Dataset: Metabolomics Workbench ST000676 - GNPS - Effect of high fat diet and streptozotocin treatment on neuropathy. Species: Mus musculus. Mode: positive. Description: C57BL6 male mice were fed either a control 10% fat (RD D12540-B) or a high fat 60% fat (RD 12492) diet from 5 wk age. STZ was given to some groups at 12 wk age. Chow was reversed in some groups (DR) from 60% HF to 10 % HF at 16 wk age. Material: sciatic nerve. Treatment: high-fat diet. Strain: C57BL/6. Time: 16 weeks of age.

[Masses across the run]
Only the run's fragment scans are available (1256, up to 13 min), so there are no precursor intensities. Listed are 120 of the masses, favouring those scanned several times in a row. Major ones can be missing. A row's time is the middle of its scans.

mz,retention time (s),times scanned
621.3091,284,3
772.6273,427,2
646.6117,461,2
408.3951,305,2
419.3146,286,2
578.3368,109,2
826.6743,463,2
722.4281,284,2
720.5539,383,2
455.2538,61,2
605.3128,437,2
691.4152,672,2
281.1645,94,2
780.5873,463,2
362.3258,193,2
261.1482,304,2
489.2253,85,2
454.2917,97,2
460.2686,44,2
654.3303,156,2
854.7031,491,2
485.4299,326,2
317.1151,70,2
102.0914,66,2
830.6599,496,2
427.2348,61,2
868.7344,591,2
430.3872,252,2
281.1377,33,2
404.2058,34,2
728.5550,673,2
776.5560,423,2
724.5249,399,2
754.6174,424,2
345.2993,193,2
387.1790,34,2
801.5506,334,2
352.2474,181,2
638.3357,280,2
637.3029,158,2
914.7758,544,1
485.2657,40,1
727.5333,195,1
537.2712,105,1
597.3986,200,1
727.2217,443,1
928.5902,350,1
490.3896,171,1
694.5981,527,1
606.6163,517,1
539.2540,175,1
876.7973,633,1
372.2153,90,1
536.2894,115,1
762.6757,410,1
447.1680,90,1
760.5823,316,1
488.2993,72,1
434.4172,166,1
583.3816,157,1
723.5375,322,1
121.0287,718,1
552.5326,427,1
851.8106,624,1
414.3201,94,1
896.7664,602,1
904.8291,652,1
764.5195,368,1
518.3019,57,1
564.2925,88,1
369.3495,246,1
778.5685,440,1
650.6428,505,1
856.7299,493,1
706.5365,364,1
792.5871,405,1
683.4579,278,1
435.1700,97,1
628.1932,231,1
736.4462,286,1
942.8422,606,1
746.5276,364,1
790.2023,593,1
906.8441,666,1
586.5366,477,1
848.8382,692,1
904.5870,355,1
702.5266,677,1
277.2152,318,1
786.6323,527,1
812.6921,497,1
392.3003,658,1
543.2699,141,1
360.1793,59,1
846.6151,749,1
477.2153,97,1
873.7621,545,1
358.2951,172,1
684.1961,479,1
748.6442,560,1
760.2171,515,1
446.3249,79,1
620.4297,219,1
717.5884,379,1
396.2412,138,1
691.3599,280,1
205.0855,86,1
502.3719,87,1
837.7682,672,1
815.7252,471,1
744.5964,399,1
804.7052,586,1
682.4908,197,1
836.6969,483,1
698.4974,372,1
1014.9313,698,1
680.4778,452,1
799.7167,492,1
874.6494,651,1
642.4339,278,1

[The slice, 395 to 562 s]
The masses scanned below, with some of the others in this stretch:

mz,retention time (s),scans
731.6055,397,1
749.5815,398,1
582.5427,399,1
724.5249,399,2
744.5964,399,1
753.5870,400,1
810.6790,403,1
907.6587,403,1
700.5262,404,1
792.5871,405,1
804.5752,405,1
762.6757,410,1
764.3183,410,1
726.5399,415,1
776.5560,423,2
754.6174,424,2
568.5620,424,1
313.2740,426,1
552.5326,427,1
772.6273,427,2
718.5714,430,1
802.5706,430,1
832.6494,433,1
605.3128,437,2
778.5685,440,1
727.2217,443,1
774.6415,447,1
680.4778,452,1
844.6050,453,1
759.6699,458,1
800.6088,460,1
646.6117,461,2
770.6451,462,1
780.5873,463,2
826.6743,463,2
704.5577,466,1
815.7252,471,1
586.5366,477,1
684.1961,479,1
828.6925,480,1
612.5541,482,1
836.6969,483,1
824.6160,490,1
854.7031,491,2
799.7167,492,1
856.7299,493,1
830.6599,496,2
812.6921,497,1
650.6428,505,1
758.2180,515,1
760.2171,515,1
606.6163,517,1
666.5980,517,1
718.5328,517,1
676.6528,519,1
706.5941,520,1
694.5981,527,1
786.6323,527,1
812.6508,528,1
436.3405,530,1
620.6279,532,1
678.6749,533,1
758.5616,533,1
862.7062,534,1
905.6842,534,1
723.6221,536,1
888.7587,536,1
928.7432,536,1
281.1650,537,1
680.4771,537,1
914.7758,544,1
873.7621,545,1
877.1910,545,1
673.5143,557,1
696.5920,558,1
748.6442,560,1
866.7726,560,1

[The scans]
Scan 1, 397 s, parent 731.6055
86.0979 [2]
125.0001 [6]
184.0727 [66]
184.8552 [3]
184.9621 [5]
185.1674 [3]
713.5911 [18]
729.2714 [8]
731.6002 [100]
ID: Fragments are those of a sphingomyelin. Mass fits SM 36:1;O2, C41H83N2O6P, as [M+H]+. Only the total of carbons and double bonds is known.

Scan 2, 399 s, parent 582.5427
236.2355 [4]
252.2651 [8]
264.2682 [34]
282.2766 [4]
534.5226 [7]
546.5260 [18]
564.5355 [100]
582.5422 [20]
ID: Lipid Cer 36:1;O3 (C36H71NO4, [M+H]+); chains and positions are not fixed. Confidence 0.97.

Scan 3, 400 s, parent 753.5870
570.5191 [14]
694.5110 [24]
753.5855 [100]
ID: Comes out with scan 1, and together they fit one molecule, C41H83N2O6P, as [M+H]+ there and [M+Na]+ here. Lipid SM 36:1;O2 (C41H83N2O6P, [M+Na]+); chains and positions are not fixed. Confidence 0.95.

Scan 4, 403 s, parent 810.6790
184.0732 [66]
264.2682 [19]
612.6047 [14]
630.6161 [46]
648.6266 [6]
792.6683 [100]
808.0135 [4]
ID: Precursor loses H2O to 792.6683, C6H12O6 to 630.6161. No formula scored well. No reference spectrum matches.

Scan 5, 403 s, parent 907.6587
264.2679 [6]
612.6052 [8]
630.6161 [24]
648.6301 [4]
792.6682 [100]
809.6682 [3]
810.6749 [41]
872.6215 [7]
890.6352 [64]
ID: Ion C48H95N2O11S+, likely [M+NH4]+ of C48H91NO11S; structure open. Confidence 0.98. Likely class: Sphingolipids.

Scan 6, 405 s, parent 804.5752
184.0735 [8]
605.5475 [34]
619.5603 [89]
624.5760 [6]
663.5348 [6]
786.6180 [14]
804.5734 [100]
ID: phosphatidylserine; PS 37:1; C43H82NO10P; [M+H]+. Only the total of carbons and double bonds is known.

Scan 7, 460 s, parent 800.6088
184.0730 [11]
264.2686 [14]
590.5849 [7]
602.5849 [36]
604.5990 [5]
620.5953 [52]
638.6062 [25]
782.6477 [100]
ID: Tentative composition C45H85NO8P+. What was isolated is the M+2 isotope of that ion. Confidence 0.58.

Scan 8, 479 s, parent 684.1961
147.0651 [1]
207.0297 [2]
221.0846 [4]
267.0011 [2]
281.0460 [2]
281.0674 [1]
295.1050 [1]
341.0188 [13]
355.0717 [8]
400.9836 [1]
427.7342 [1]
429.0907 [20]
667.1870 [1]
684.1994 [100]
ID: Likely siloxane background ion. Confidence 0.95.

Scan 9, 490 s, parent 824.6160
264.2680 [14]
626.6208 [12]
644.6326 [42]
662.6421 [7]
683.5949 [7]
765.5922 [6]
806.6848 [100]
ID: Tentative composition C47H87NO8P+.

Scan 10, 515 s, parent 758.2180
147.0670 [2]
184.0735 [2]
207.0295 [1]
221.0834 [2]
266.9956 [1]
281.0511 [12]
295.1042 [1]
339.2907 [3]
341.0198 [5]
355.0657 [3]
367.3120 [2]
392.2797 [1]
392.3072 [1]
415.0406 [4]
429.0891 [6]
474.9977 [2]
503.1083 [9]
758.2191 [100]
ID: Likely siloxane background ion. This scan alone may not settle the call. Confidence 0.93.

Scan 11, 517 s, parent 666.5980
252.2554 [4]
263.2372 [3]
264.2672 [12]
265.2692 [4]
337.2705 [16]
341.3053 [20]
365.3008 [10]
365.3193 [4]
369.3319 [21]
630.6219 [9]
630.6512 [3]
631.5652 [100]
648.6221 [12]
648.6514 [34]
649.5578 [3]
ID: Precursor loses H2O + NH3 to 631.5652. Ion C41H80NO5+, likely [M+NH4]+ of C41H76O5; structure open. Confidence 0.89. Likely class: Glycerolipids. This scan alone may not settle the call.

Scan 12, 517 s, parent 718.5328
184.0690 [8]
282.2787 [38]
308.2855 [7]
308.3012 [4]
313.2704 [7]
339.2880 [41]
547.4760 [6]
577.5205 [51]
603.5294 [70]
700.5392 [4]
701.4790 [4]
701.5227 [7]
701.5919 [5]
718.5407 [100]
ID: Composition C39H77NO8P+; not identified further. Confidence 0.96. Likely class: Glycerophospholipids. This scan alone may not settle the call.

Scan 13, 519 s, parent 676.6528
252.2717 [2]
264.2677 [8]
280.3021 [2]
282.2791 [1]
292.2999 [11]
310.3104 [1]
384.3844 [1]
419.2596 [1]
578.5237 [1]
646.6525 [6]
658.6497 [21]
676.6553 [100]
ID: Tentatively the lipid Cer 44:2;O2 (C44H85NO3, [M+H]+). Confidence 0.57.

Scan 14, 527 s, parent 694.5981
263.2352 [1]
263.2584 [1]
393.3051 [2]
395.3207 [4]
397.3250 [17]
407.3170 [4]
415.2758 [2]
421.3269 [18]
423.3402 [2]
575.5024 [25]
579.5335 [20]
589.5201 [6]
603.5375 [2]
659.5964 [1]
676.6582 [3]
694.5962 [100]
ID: Ion C42H80NO6+, likely [M+NH4]+ of C42H76O6; structure open. Confidence 0.88. Likely class: Glycerolipids. This scan alone may not settle the call.

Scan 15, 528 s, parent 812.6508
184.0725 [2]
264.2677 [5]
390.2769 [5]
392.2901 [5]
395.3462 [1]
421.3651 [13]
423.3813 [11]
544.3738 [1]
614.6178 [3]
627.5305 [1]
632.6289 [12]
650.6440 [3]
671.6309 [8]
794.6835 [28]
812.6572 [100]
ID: Precursor loses C2H8NO4P to 671.6309. Composition C47H91NO7P+; not identified further. Confidence 0.93. Likely class: Glycerophospholipids.

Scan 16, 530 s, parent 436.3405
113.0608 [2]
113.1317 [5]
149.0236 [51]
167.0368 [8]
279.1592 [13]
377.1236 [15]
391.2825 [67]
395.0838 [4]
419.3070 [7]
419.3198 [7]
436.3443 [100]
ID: Precursor loses C2H7N to 391.2825. Ion C26H46NO4+, likely [M+NH4]+ of C26H42O4; structure open. Confidence 0.88. Likely class: Benzene and substituted derivatives. This scan alone may not settle the call.

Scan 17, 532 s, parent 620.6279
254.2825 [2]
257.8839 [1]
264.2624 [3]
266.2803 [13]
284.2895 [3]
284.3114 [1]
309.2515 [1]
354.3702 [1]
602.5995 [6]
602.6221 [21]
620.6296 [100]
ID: Likely inorganic or metal-containing ion. Confidence 0.80.

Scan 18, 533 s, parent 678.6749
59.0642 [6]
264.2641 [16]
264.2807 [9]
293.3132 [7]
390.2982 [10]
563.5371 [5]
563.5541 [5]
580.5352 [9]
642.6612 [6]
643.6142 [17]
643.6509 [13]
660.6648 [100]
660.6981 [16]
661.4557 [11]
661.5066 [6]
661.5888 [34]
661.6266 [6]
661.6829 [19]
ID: Precursor loses H2O to 660.6648. Likely the lipid Cer 44:1;O2 (C44H87NO3, [M+H]+).

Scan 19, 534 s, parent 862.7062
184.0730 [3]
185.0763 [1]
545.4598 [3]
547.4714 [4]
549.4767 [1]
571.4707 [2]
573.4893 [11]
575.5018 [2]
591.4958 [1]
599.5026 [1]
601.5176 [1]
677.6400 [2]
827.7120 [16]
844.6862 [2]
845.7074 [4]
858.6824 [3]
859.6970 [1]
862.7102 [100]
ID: Composition C50H97NNaO8+; not identified further. This ion alone may not settle the call.

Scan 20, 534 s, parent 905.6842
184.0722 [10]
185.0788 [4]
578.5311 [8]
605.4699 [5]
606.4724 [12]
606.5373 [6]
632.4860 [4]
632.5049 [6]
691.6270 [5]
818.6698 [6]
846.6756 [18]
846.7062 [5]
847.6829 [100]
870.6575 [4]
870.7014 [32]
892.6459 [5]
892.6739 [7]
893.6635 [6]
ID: Tentative composition C52H98KO9+. This ion alone may not settle the call. Confidence 0.68.

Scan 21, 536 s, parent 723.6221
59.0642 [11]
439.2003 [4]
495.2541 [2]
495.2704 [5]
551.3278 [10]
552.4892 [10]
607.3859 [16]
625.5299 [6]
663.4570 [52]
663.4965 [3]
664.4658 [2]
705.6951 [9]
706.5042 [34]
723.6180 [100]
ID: Tentative composition C43H83N2O6+. This ion alone may not settle the call.

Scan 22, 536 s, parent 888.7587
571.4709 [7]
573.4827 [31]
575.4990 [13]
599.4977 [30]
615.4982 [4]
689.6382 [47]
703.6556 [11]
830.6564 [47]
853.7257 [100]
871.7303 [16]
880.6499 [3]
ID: Precursor loses NH3 to 871.7303, H2O + NH3 to 853.7257. Composition C55H102NO7+; not identified further. This scan alone may not settle the call.

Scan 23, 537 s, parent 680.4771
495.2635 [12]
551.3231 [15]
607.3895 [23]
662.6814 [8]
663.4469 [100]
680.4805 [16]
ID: Tentative composition C42H67NO4P+. This scan alone may not settle the call.

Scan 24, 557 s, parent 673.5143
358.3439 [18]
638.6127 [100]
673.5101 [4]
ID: Likely inorganic or metal-containing ion. This scan alone may not settle the call. Confidence 0.66.

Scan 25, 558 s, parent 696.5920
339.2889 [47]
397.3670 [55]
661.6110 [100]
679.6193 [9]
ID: Tentative composition C45H78NO4+. This scan alone may not settle the call. Confidence 0.66.

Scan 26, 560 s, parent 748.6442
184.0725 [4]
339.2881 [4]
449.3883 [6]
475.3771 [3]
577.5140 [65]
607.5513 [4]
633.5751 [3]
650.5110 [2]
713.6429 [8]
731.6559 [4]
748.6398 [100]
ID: Tentative composition C46H86NO6+. This scan alone may not settle the call.

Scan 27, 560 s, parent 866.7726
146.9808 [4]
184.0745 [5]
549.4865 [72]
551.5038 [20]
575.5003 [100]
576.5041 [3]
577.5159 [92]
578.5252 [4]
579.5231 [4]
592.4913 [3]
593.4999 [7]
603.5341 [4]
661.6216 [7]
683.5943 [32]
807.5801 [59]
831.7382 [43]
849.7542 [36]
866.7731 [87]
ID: Precursor loses H2O + NH3 to 831.7382. Composition C53H104NO7+; not identified further. Confidence 0.98. Likely class: Glycerolipids.

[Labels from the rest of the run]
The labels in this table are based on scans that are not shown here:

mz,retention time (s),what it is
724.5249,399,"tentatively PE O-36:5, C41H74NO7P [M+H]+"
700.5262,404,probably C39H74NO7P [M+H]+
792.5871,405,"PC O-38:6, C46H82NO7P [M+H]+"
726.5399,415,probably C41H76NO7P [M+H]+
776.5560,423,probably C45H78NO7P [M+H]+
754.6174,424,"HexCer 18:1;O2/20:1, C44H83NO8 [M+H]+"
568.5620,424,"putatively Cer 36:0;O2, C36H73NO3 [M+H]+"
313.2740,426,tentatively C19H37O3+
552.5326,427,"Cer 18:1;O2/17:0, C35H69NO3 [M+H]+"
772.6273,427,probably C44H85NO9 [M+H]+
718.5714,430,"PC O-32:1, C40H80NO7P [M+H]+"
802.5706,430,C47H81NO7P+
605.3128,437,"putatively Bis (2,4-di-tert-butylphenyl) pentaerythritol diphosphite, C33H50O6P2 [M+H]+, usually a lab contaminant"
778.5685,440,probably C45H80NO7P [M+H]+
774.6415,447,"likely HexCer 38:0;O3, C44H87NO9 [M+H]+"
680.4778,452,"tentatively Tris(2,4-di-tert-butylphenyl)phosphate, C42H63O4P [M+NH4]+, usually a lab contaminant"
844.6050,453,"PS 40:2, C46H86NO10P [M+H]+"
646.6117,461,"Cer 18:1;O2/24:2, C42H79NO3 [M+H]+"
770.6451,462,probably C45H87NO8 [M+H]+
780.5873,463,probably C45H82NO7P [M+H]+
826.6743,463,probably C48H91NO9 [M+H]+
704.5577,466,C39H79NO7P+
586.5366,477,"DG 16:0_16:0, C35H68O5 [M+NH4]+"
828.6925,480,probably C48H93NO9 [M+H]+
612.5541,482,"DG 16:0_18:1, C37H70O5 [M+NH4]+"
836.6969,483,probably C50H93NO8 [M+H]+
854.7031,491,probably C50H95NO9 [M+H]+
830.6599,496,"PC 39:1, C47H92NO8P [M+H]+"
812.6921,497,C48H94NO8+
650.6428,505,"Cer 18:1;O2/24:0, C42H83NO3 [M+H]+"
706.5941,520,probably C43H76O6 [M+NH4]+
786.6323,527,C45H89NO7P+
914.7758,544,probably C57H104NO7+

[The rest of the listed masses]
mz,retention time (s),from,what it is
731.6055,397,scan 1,"SM 36:1;O2, C41H83N2O6P [M+H]+"
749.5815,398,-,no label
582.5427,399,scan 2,"Cer 36:1;O3, C36H71NO4 [M+H]+"
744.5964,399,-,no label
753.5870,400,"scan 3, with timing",probably [M+Na]+ of the molecule that gives 731.6055 (SM 36:1;O2)
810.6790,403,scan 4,no label
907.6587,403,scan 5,probably C48H91NO11S [M+NH4]+
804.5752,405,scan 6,"PS 37:1, C43H82NO10P [M+H]+"
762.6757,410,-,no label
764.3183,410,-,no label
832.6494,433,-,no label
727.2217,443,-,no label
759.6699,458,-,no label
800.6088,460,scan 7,perhaps an isotope peak of C45H85NO8P+
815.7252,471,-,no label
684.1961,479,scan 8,probably a siloxane background ion
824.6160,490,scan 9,tentatively C47H87NO8P+
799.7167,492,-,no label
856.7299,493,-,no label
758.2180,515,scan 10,probably a siloxane background ion
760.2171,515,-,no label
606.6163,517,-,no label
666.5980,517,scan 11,probably C41H76O5 [M+NH4]+
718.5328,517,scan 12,probably C39H77NO8P+
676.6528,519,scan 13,"tentatively Cer 44:2;O2, C44H85NO3 [M+H]+"
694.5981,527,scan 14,probably C42H76O6 [M+NH4]+
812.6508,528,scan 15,C47H91NO7P+
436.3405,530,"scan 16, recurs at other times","probably C26H42O4 [M+NH4]+ (perhaps background, or a peak's tail)"
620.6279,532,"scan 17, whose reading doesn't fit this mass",no label
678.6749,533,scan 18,"likely Cer 44:1;O2, C44H87NO3 [M+H]+"
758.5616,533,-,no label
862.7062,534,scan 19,probably C50H97NNaO8+
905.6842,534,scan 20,tentatively C52H98KO9+
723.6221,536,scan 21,tentatively C43H83N2O6+
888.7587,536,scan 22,probably C55H102NO7+
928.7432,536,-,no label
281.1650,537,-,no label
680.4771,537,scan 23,tentatively C42H67NO4P+
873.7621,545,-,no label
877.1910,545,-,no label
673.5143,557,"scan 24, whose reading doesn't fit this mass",no label
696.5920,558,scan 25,tentatively C45H78NO4+
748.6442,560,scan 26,tentatively C46H86NO6+
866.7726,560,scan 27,C53H104NO7+

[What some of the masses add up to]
- At 397 s, 2 masses probably come from one molecule, SM 36:1;O2 (C41H83N2O6P): 731.6055 [M+H]+ and 753.5870 [M+Na]+.